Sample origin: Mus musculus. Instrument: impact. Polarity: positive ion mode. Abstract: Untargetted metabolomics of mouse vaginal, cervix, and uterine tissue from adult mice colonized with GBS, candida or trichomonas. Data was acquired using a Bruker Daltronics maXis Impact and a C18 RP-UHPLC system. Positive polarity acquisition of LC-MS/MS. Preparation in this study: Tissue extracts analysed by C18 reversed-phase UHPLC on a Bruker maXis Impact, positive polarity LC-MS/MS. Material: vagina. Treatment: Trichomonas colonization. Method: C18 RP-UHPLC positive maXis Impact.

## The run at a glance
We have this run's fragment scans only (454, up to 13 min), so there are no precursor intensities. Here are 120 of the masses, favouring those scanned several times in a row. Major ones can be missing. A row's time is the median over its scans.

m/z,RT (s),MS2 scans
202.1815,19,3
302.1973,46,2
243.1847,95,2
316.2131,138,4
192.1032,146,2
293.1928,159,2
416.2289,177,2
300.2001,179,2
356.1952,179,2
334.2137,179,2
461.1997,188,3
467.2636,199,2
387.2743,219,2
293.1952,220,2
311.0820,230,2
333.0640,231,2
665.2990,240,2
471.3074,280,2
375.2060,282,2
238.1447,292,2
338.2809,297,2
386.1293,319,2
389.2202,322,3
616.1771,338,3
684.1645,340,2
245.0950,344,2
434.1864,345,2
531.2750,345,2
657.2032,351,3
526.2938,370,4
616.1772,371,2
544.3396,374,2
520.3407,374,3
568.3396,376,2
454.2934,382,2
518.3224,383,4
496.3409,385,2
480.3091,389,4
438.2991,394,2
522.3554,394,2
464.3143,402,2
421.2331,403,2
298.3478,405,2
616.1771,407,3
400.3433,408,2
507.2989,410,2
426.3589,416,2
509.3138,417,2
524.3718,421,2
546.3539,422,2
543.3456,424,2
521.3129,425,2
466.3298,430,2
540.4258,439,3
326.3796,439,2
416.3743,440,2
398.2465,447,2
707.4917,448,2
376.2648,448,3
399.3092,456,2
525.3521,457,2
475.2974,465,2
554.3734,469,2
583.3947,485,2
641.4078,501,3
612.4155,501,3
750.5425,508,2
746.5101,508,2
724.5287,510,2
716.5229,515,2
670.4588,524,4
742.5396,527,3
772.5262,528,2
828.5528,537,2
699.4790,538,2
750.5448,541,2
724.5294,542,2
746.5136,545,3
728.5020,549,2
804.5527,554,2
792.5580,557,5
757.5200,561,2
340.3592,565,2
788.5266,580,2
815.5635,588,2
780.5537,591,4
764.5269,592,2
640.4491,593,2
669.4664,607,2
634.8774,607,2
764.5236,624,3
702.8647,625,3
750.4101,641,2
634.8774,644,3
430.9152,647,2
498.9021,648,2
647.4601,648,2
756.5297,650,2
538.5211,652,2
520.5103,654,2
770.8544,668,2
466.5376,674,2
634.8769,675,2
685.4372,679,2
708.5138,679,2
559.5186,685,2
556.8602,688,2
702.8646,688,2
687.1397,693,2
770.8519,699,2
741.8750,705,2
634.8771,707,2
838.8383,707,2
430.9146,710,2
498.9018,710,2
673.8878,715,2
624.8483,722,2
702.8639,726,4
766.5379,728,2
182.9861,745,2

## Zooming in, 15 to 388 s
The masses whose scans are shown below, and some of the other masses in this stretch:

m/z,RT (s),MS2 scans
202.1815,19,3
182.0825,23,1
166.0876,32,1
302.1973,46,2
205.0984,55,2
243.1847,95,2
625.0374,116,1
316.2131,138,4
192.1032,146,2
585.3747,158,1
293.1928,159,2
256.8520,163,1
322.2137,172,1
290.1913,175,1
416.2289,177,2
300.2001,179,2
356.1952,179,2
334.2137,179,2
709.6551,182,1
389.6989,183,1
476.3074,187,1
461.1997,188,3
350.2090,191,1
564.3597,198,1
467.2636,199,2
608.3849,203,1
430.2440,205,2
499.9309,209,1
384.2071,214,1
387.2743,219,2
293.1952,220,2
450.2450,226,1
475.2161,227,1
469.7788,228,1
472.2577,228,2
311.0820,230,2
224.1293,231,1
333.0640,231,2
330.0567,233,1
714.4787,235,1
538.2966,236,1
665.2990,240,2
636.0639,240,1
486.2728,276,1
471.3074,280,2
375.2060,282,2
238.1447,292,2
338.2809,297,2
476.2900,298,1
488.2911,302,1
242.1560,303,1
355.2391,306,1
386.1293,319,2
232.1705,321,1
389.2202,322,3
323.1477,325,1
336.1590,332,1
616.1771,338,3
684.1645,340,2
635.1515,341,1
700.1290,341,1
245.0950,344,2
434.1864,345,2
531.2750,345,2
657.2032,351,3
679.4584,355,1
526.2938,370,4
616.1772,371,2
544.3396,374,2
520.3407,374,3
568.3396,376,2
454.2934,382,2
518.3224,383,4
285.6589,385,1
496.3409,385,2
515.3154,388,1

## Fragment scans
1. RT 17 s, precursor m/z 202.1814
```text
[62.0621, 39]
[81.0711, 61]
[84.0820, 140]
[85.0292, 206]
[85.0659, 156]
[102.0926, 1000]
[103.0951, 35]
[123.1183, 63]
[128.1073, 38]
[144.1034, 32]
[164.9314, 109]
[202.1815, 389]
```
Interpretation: C11H23NO2, [M+H]+: 4-Hydroxy-1-(2-hydroxyethyl)-2,2,6,6-tetramethylpiperidine or an isomer (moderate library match). CC1(C)CC(O)CC(C)(C)N1CCO.
Annotated peaks: m/z 202.1815 precursor | m/z 128.1073 C7H14NO+ loss of C4H10O | m/z 123.1183 C9H15+ | m/z 102.0926 C5H12NO+ loss of C6H12O | m/z 85.0659 C5H9O+ loss of C6H15NO | m/z 84.0820 C5H10N+ loss of C6H14O2 | m/z 81.0711 C6H9+

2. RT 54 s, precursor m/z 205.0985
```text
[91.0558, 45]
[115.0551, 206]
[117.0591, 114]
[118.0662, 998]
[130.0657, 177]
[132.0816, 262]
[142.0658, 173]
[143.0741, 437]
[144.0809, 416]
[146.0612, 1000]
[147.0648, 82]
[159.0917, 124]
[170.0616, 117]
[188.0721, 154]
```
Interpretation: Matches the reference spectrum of Tryptophan. Formula C11H12N2O2, ion [M+H]+, structure NC(Cc1c[nH]c2ccccc12)C(=O)O. Isomers are not excluded.
Annotated peaks: m/z 188.0721 C11H10NO2+ loss of NH3 | m/z 170.0616 C11H8NO+ loss of H2O + NH3 | m/z 146.0612 C9H8NO+ loss of C2H5NO | m/z 143.0741 C10H9N+• | m/z 142.0658 C10H8N+ loss of CH5NO2 | m/z 132.0816 C9H10N+ (*Cc1c[nH]c2ccccc12) | m/z 130.0657 C9H8N+ indolylmethyl (quinolinium) | m/z 118.0662 C8H8N+ (*c1c[nH]c2ccccc12) | m/z 117.0591 C8H7N+• | m/z 115.0551 C9H7+ loss of C2H6N2O2 | m/z 91.0558 C7H7+ loss of C4H6N2O2

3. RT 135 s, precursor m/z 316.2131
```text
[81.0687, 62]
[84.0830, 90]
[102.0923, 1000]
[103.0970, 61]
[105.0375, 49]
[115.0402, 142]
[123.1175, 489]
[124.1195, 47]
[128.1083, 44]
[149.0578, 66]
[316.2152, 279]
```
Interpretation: Ion C16H30NO5+, likely [M+H]+ of C16H29NO5; structure open. (p = 0.91). Likely class: Fatty Acyls.
Chance of each structure for C16H29NO5 [M+H]+: COC(=O)CCC(=O)OCCN1C(C)(C)CC(O)CC1(C)C 0.11 | CC1(C)CC(OC(=O)CCCC(=O)O)CC(C)(C)N1CCO (in silico) 0.03 | COC(=O)CCC(=O)OC1CC(C)(C)N(CCO)C(C)(C)C1 (in silico) 0.03 | something else 0.83
Annotated peaks: m/z 316.2152 precursor | m/z 128.1083 C7H14NO+ loss of C9H16O4 | m/z 123.1175 C9H15+ loss of C7H15NO5 | m/z 115.0402 C5H7O3+ | m/z 102.0923 C5H12NO+

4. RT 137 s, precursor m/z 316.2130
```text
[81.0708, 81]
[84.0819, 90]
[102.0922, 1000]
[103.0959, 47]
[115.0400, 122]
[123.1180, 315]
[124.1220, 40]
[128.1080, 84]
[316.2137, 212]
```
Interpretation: Ion C16H30NO5+, likely [M+H]+ of C16H29NO5; structure open. (p = 0.91).
Chance of each structure for C16H29NO5 [M+H]+: COC(=O)CCC(=O)OCCN1C(C)(C)CC(O)CC1(C)C 0.11 | CC1(C)CC(OC(=O)CCCC(=O)O)CC(C)(C)N1CCO (in silico) 0.03 | COC(=O)CCC(=O)OC1CC(C)(C)N(CCO)C(C)(C)C1 (in silico) 0.03 | something else 0.83
Annotated peaks: m/z 316.2137 precursor | m/z 128.1080 C7H14NO+ loss of C9H16O4 | m/z 123.1180 C9H15+ loss of C7H15NO5 | m/z 115.0400 C5H7O3+ | m/z 102.0922 C5H12NO+ | m/z 84.0819 C5H10N+ | m/z 81.0708 C6H9+

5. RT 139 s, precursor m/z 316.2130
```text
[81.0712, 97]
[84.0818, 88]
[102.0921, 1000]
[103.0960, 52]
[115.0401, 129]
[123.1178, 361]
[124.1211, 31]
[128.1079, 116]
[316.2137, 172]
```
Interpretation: Ion C16H30NO5+, likely [M+H]+ of C16H29NO5; structure open. (p = 0.91). Likely class: Fatty Acyls.
Chance of each structure for C16H29NO5 [M+H]+: COC(=O)CCC(=O)OCCN1C(C)(C)CC(O)CC1(C)C 0.11 | CC1(C)CC(OC(=O)CCCC(=O)O)CC(C)(C)N1CCO (in silico) 0.03 | COC(=O)CCC(=O)OC1CC(C)(C)N(CCO)C(C)(C)C1 (in silico) 0.03 | something else 0.83
Annotated peaks: m/z 316.2137 precursor | m/z 128.1079 C7H14NO+ loss of C9H16O4 | m/z 123.1178 C9H15+ loss of C7H15NO5 | m/z 115.0401 C5H7O3+ | m/z 102.0921 C5H12NO+ | m/z 84.0818 C5H10N+ | m/z 81.0712 C6H9+

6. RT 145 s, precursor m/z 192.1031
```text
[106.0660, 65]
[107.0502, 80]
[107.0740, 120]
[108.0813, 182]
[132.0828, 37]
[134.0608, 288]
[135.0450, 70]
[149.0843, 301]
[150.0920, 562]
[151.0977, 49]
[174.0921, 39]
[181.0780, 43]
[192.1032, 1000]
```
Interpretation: The ion is C11H14NO2+. (p = 1.00).
Annotated peaks: m/z 192.1032 precursor | m/z 174.0921 C11H12NO+ loss of H2O | m/z 150.0920 C9H12NO+ loss of C2H2O | m/z 149.0843 C9H11NO+• | m/z 135.0450 C8H7O2+ loss of C3H7N | m/z 134.0608 C8H8NO+ loss of C3H6O | m/z 132.0828 C9H10N+ loss of C2H4O2 | m/z 108.0813 C7H10N+ loss of C4H4O2 | m/z 107.0740 C7H9N+• | m/z 107.0502 C7H7O+ loss of C4H7NO | m/z 106.0660 C7H8N+ loss of C4H6O2

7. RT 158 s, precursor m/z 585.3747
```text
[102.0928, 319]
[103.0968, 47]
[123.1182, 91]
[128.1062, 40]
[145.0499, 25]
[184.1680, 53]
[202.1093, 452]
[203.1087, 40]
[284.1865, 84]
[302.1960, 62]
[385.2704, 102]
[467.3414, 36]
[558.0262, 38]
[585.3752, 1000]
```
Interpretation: By mass alone: 123.1182 C9H15+, 102.0928 C5H12NO+. No confident formula. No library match.

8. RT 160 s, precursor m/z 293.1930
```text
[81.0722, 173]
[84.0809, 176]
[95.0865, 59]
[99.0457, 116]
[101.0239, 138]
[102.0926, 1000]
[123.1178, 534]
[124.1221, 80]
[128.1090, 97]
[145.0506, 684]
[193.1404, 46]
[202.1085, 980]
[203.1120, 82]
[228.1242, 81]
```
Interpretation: By mass alone: 128.1090 C7H14NO+, 123.1178 C9H15+, 95.0865 C7H11+, 84.0809 C5H10N+. No confident formula. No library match.

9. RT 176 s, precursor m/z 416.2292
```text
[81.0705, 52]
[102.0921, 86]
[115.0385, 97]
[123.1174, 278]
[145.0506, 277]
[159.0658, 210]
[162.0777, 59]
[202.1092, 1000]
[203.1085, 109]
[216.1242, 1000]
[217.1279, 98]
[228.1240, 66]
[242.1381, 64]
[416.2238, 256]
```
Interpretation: Ion C20H34NO8+, likely [M+H]+ of C20H33NO8; structure open. (p = 0.94).
Annotated peaks: m/z 228.1240 C11H18NO4+ loss of C9H16O4 | m/z 216.1242 C10H18NO4+ | m/z 203.1085 C13H15O2+ | m/z 202.1092 C9H16NO4+ | m/z 162.0777 C6H12NO4+ | m/z 159.0658 C7H11O4+ | m/z 145.0506 C6H9O4+ | m/z 123.1174 C9H15+ | m/z 102.0921 C5H12NO+ | m/z 81.0705 C6H9+

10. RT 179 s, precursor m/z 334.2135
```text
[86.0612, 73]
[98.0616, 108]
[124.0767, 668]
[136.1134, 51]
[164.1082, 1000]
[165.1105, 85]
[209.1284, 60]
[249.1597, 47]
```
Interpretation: Ion C18H28N3O3+, likely [M+H]+ of C18H27N3O3; structure open. (p = 0.91).
Chance of each structure for C18H27N3O3 [M+H]+: O=C1CCCN1C=CCC(CCN1CCCC1=O)N1CCCC1=O (in silico) 0.07 | O=C1CCCN1C1CC(N2CCCC2=O)CC(N2CCCC2=O)C1 (in silico) 0.03 | something else 0.90
Annotated peaks: m/z 164.1082 C10H14NO+ loss of C8H14N2O2 | m/z 136.1134 C9H14N+ loss of C9H14N2O3 | m/z 124.0767 C7H10NO+ | m/z 98.0616 C5H8NO+ | m/z 86.0612 C4H8NO+

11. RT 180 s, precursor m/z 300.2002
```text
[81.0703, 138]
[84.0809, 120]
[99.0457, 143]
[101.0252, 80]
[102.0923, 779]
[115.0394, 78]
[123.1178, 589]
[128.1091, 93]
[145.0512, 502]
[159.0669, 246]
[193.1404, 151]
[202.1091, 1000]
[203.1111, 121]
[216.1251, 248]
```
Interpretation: Likely magnesium adduct ion: MgC12H31NO4Na+. (p = 0.56)

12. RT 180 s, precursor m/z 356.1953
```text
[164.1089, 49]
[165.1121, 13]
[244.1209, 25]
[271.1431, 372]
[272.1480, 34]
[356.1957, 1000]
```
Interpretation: Comes out with scan 10, and together they fit one molecule, C18H27N3O3, as [M+H]+ there and [M+Na]+ here. The ion is then C18H27N3NaO3+.
Annotated peaks: m/z 356.1957 precursor | m/z 271.1431 C14H20N2NaO2+ loss of C4H7NO | m/z 164.1089 C10H14NO+ loss of C8H13N2NaO2

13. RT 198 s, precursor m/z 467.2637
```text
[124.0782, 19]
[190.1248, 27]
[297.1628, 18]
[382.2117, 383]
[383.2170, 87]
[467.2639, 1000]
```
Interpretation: Best ion formula, uncertain: C24H36N4NaO4+. (p = 0.56).
Chance of each structure for C24H36N4O4 [M+Na]+: CCCNC(=O)N(C)CC1Oc2ncc(C3=CCCC3)cc2C(=O)N(C(C)CO)CC1C 0.07 | CC(C)NC(=O)N1CCC(CC(=O)O)C(CCN2CC3CC(C2)c2cccc(=O)n2C3)C1 0.04 | something else 0.89
Annotated peaks: m/z 467.2639 precursor | m/z 382.2117 C20H29N3NaO3+ loss of C4H7NO | m/z 190.1248 C12H16NO+

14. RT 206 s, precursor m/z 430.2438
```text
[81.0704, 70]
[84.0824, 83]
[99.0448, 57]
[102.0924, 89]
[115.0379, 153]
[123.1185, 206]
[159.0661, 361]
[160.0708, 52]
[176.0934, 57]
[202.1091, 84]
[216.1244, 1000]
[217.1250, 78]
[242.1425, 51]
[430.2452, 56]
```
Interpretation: [M+H]+ of C21H35NO8, probably COC(=O)CCC(=O)OCCN1C(C)(C)CC(OC(=O)CCC(=O)OC)CC1(C)C. (p = 0.78).
Chance of each structure for C21H35NO8 [M+H]+: COC(=O)CCC(=O)OCCN1C(C)(C)CC(OC(=O)CCC(=O)OC)CC1(C)C 0.78 | something else 0.22
Annotated peaks: m/z 430.2452 precursor | m/z 216.1244 C10H18NO4+ | m/z 202.1091 C9H16NO4+ | m/z 176.0934 C7H14NO4+ | m/z 159.0661 C7H11O4+ (*CCOC(=O)CCC(=O)OC) | m/z 123.1185 C9H15+ | m/z 102.0924 C5H12NO+ | m/z 99.0448 C5H7O2+ | m/z 84.0824 C5H10N+ tetrahydropyridinium (piperidine type) | m/z 81.0704 C6H9+

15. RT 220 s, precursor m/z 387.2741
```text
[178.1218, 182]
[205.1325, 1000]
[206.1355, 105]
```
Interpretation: The ion is C20H36N4NaO2+. (p = 0.98).
Annotated peaks: m/z 205.1325 C10H18N2NaO+ loss of C10H18N2O | m/z 178.1218 C9H17NNaO+

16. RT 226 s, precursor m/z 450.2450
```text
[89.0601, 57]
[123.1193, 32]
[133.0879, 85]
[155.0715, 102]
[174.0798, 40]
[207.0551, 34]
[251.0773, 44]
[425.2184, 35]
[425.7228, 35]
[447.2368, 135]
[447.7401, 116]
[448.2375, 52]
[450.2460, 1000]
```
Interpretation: By mass alone: 133.0879 C6H13O3+, 89.0601 C4H9O2+. No confident formula. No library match.

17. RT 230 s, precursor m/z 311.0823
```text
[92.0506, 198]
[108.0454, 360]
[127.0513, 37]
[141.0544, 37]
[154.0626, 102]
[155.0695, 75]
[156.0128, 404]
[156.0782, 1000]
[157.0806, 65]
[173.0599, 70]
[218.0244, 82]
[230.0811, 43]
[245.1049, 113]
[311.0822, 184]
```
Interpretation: The ion is C12H15N4O4S+. (p = 1.00).
Annotated peaks: m/z 311.0822 precursor | m/z 245.1049 C12H13N4O2+ loss of H2O2S | m/z 218.0244 C6H8N3O4S+ loss of C6H7N | m/z 156.0782 C6H10N3O2+ loss of C6H5NO2S | m/z 156.0128 C6H6NO2S+ loss of C6H9N3O2 | m/z 154.0626 C6H8N3O2+ loss of C6H7NO2S | m/z 108.0454 C6H6NO+ | m/z 92.0506 C6H6N+

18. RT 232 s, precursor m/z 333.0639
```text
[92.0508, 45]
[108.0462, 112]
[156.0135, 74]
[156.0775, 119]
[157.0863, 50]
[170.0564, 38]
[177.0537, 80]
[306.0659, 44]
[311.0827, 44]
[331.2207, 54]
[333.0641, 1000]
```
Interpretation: Likely Sulfadimethoxine, COc1cc(NS(=O)(=O)c2ccc(N)cc2)nc(OC)n1 or a close isomer (C12H14N4O4S, [M+Na]+). (p = 0.72).
Chance of each structure for C12H14N4O4S [M+Na]+: Sulfadimethoxine, COc1cc(NS(=O)(=O)c2ccc(N)cc2)nc(OC)n1 0.34 | sulphamoprine, COc1cc(OC)nc(NS(=O)(=O)c2ccc(N)cc2)n1 0.04 | something else 0.62
Annotated peaks: m/z 333.0641 precursor | m/z 177.0537 C8H10NaO3+ loss of C4H4N4OS | m/z 156.0775 C6H10N3O2+ loss of C6H4NNaO2S | m/z 156.0135 C6H6NO2S+ loss of C6H8N3NaO2 | m/z 108.0462 C6H6NO+ | m/z 92.0508 C6H6N+

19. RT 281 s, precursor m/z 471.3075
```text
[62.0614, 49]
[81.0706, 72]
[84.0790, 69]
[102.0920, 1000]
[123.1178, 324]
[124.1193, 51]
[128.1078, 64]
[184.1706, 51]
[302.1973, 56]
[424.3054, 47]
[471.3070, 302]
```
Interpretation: Ion C24H43N2O7+, likely [M+H]+ of C24H42N2O7; structure open. (p = 0.79).
Annotated peaks: m/z 471.3070 precursor | m/z 302.1973 C15H28NO5+ loss of C9H15NO2 | m/z 184.1706 C11H22NO+ | m/z 128.1078 C7H14NO+ | m/z 123.1178 C9H15+ | m/z 102.0920 C5H12NO+ | m/z 81.0706 C6H9+ | m/z 62.0614 C2H8NO+

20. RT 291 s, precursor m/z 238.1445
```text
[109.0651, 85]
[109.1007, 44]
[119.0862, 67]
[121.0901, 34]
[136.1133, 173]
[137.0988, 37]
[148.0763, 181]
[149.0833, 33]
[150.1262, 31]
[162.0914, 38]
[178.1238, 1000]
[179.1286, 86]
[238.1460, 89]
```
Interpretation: Ion C13H20NO3+, likely [M+H]+ of C13H19NO3; structure open. (p = 0.85).
Annotated peaks: m/z 238.1460 precursor | m/z 178.1238 C11H16NO+ loss of C2H4O2 | m/z 148.0763 C9H10NO+ loss of C4H10O2 | m/z 136.1133 C9H14N+ loss of C4H6O3 | m/z 119.0862 C9H11+ loss of C4H9NO3 | m/z 109.0651 C7H9O+ loss of C6H11NO2

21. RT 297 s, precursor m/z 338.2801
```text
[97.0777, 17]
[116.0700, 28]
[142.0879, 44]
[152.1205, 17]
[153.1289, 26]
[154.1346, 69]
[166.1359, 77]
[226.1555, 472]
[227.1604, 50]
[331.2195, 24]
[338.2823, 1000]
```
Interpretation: By mass alone: 154.1346 C8H16N3+, 153.1289 C10H17O+, 142.0879 C7H12NO2+. No confident formula. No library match.

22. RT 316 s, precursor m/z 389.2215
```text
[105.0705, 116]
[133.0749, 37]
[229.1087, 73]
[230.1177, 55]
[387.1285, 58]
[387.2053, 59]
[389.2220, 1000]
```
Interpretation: Best ion formula, uncertain: C23H30N2NaO2+. (p = 0.66).
Annotated peaks: m/z 389.2220 precursor | m/z 230.1177 C12H17NNaO2+ loss of C11H13N | m/z 229.1087 C12H16NNaO2+• | m/z 133.0749 C6H10N2Na+ | m/z 105.0705 C8H9+

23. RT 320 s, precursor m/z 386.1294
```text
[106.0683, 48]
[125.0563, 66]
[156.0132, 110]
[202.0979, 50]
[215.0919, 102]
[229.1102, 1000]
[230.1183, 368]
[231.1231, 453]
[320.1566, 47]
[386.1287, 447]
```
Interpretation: Level 3: related to the [M+H]+ ion of Sulfapyrazole, Cc1cc(NS(=O)(=O)c2ccc(N)cc2)n(-c2ccccc2)n1, with +C2H3NO (+57.0215 Da). That gives C18H19N5O3S ([M+H]+). Treat the relationship as a lead only.
Annotated peaks: m/z 386.1287 precursor | m/z 231.1231 C15H19S+ loss of C3HN5O3 | m/z 229.1102 C12H13N4O+ loss of C6H7NO2S | m/z 215.0919 C14H15S+ loss of C4H5N5O3 | m/z 156.0132 C6H6NO2S+

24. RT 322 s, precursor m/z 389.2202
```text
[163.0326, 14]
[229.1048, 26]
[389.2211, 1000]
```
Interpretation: Best ion formula, uncertain: C21H25N8+. This scan alone may not settle the call.

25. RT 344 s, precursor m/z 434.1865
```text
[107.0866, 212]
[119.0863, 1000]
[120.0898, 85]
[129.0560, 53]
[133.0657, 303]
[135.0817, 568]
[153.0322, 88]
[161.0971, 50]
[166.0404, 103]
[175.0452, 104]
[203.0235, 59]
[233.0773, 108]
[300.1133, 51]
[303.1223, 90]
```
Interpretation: By mass alone: 129.0560 C6H9O3+, 119.0863 C9H11+, 107.0866 C8H11+. No confident formula. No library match.

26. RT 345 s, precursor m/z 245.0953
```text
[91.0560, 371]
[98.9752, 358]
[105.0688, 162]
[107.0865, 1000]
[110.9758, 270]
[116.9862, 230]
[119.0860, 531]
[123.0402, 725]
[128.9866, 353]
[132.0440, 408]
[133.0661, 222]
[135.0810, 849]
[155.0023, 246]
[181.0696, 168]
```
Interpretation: By mass alone: 119.0860 C9H11+, 107.0865 C8H11+. No confident formula. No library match.

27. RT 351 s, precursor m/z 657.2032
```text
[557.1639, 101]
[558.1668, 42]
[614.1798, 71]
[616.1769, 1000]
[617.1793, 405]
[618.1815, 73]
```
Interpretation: Formula only (level 4): ion C32H27F2N8O6+; adduct uncertain.
Annotated peaks: m/z 616.1769 C30H24F2N7O6+ loss of C2H3N

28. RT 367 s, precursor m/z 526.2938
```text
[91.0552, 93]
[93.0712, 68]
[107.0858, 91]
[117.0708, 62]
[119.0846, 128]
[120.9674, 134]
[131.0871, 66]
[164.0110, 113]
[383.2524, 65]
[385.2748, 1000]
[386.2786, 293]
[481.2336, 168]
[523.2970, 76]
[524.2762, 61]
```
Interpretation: [M+H]+ of LPE 22:6, C27H44NO7P (rule-based lipid annotation).
Annotated peaks: m/z 131.0871 C10H11+ | m/z 117.0708 C9H9+ | m/z 107.0858 C8H11+ | m/z 93.0712 C7H9+ | m/z 91.0552 C7H7+

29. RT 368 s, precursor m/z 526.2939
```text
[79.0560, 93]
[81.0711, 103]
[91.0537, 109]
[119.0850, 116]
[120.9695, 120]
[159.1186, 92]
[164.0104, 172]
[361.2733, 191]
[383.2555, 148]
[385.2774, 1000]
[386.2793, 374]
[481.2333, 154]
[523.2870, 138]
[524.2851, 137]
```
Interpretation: The ion is C27H45NO7P+.

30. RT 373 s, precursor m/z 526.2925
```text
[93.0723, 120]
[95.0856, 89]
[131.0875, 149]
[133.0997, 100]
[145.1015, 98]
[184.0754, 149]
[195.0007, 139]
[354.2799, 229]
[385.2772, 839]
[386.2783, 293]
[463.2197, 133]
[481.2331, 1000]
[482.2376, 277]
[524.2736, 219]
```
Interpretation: Best ion formula, uncertain: C27H45NO7P+.

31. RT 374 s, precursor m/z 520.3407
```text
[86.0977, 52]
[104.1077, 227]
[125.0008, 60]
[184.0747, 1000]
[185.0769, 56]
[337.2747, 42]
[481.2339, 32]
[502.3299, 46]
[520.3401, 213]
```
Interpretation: LPC 18:2, C26H50NO7P, [M+H]+; lysophosphatidylcholine by its class-specific fragments. The chain is known only by its carbons and double bonds.
Annotated peaks: m/z 520.3401 precursor | m/z 337.2747 C21H37O3+ loss of C5H14NO4P | m/z 184.0747 C5H15NO4P+ | m/z 125.0008 C2H6O4P+ | m/z 104.1077 C5H14NO+ | m/z 86.0977 C5H12N+

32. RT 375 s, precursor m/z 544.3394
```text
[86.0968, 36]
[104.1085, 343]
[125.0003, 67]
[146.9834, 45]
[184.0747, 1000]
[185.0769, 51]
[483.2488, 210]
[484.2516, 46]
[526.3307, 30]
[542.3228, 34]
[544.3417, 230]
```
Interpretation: Probably LPC 20:4, C28H50NO7P, as [M+H]+. (p = 0.73).
Annotated peaks: m/z 544.3417 precursor | m/z 184.0747 C5H15NO4P+ | m/z 125.0003 C2H6O4P+ | m/z 104.1085 C5H14NO+

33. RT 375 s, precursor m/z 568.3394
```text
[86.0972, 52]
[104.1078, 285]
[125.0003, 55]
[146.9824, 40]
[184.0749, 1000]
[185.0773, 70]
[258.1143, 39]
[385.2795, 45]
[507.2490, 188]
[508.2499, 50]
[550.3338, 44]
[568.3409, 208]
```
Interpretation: Probably LPC 22:6, C30H50NO7P, as [M+H]+. (p = 0.82).
Annotated peaks: m/z 568.3409 precursor | m/z 550.3338 C30H49NO6P+ loss of H2O | m/z 184.0749 C5H15NO4P+ | m/z 125.0003 C2H6O4P+ | m/z 104.1078 C5H14NO+ | m/z 86.0972 C5H12N+

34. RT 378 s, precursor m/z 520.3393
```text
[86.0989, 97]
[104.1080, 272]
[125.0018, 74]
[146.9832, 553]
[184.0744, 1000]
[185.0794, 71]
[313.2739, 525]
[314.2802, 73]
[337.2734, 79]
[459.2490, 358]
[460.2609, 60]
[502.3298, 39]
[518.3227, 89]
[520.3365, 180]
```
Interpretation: The ion is C26H51NO7P+. This scan alone may not settle the call.

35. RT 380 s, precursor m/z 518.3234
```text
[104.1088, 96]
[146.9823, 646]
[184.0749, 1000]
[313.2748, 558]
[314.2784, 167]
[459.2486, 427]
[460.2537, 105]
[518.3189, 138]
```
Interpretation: The ion is C24H50NNaO7P+. (p = 1.00).
Annotated peaks: m/z 313.2748 C19H37O3+ | m/z 146.9823 C2H5NaO4P+ | m/z 104.1088 C5H14NO+

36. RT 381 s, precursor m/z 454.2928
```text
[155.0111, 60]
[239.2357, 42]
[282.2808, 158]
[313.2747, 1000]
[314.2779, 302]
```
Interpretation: Lipid: LPE 16:0 (C21H44NO7P, [M+H]+).
Annotated peaks: m/z 313.2747 C19H37O3+ loss of C2H8NO4P | m/z 282.2808 C18H36NO+ loss of C3H9O6P | m/z 155.0111 C3H8O5P+

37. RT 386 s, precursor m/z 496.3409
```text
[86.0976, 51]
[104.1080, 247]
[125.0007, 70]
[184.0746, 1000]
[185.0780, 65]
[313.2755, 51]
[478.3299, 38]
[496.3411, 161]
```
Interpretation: Fragments are those of a lysophosphatidylcholine. Mass fits LPC 16:0, C24H50NO7P, as [M+H]+.
Annotated peaks: m/z 496.3411 precursor | m/z 313.2755 C19H37O3+ loss of C5H14NO4P | m/z 184.0746 C5H15NO4P+ | m/z 125.0007 C2H6O4P+ | m/z 104.1080 C5H14NO+ | m/z 86.0976 C5H12N+

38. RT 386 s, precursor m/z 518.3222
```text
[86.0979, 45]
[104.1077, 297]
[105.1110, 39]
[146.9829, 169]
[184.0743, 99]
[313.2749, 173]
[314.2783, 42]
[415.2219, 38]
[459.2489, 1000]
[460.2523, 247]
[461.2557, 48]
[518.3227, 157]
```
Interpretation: Elutes with scan 37, and the two masses fit one molecule, C24H50NO7P, as [M+H]+ there and [M+Na]+ here. That would make the ion C24H50NNaO7P+.

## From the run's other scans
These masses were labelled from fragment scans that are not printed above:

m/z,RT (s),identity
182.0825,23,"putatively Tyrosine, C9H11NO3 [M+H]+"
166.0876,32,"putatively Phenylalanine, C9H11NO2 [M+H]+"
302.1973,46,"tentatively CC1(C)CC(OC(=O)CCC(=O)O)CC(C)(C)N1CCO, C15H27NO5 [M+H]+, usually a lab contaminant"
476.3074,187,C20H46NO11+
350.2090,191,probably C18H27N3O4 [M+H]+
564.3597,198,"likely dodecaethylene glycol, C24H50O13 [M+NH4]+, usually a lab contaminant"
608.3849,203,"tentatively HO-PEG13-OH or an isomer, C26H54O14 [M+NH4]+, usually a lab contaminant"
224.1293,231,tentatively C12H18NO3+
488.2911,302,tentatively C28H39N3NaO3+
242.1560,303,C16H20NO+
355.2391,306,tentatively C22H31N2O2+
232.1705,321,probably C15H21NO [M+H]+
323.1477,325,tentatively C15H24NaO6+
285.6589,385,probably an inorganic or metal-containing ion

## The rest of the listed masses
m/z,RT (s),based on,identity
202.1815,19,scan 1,"tentatively 4-Hydroxy-1-(2-hydroxyethyl)-2,2,6,6-tetramethylpiperidine or an isomer, C11H23NO2 [M+H]+, usually a lab contaminant"
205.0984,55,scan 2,"putatively Tryptophan, C11H12N2O2 [M+H]+"
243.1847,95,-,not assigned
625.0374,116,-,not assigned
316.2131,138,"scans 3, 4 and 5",probably C16H29NO5 [M+H]+
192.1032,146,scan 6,C11H14NO2+
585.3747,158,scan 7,not assigned
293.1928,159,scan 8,not assigned
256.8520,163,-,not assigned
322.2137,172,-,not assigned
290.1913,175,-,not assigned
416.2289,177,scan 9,probably C20H33NO8 [M+H]+
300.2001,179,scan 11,probably a magnesium adduct ion
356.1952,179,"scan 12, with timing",probably [M+Na]+ of the molecule that gives 334.2137 (C18H27N3O3)
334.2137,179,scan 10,probably C18H27N3O3 [M+H]+
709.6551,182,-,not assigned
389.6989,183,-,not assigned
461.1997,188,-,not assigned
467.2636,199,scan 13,tentatively C24H36N4NaO4+
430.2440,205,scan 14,"likely COC(=O)CCC(=O)OCCN1C(C)(C)CC(OC(=O)CCC(=O)OC)CC1(C)C, C21H35NO8 [M+H]+, usually a lab contaminant"
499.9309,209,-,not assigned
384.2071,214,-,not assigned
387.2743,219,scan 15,C20H36N4NaO2+
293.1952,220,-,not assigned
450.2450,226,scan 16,not assigned
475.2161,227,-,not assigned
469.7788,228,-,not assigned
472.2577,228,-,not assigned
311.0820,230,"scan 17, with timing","probably [M+H]+ of the molecule that gives 333.0640 (likely Sulfadimethoxine or an isomer), often an added standard"
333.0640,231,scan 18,"likely Sulfadimethoxine or an isomer, C12H14N4O4S [M+Na]+, often an added standard"
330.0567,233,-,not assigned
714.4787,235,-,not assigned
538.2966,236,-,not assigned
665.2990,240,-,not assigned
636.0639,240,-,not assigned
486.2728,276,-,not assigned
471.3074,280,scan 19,probably C24H42N2O7 [M+H]+
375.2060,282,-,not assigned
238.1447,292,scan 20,probably C13H19NO3 [M+H]+
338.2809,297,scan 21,not assigned
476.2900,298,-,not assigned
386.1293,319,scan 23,probably C18H19N5O3S [M+H]+
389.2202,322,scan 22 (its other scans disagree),tentatively C23H30N2NaO2+
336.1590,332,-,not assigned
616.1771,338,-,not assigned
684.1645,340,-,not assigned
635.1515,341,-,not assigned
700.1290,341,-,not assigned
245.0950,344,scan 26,not assigned
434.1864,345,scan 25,not assigned
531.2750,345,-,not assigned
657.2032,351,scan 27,C32H27F2N8O6+
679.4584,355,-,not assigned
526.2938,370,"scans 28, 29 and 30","LPE 22:6, C27H44NO7P [M+H]+"
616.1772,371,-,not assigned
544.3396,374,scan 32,"likely LPC 20:4, C28H50NO7P [M+H]+"
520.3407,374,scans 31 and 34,"LPC 18:2, C26H50NO7P [M+H]+"
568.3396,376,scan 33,"likely LPC 22:6, C30H50NO7P [M+H]+"
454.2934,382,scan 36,"LPE 16:0, C21H44NO7P [M+H]+"
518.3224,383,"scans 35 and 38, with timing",probably [M+Na]+ of the molecule that gives 496.3409 (LPC 16:0)
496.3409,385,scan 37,"LPC 16:0, C24H50NO7P [M+H]+"
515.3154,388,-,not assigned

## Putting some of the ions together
- At 179 s, 2 masses probably come from one molecule, C18H27N3O3: 334.2137 [M+H]+ and 356.1952 [M+Na]+.
- At 231 s, 2 masses probably come from one molecule, likely Sulfadimethoxine or an isomer (C12H14N4O4S), often an added standard: 333.0640 [M+Na]+ and 311.0820 [M+H]+.
- At 385 s, 2 masses probably come from one molecule, LPC 16:0 (C24H50NO7P): 496.3409 [M+H]+ and 518.3224 [M+Na]+.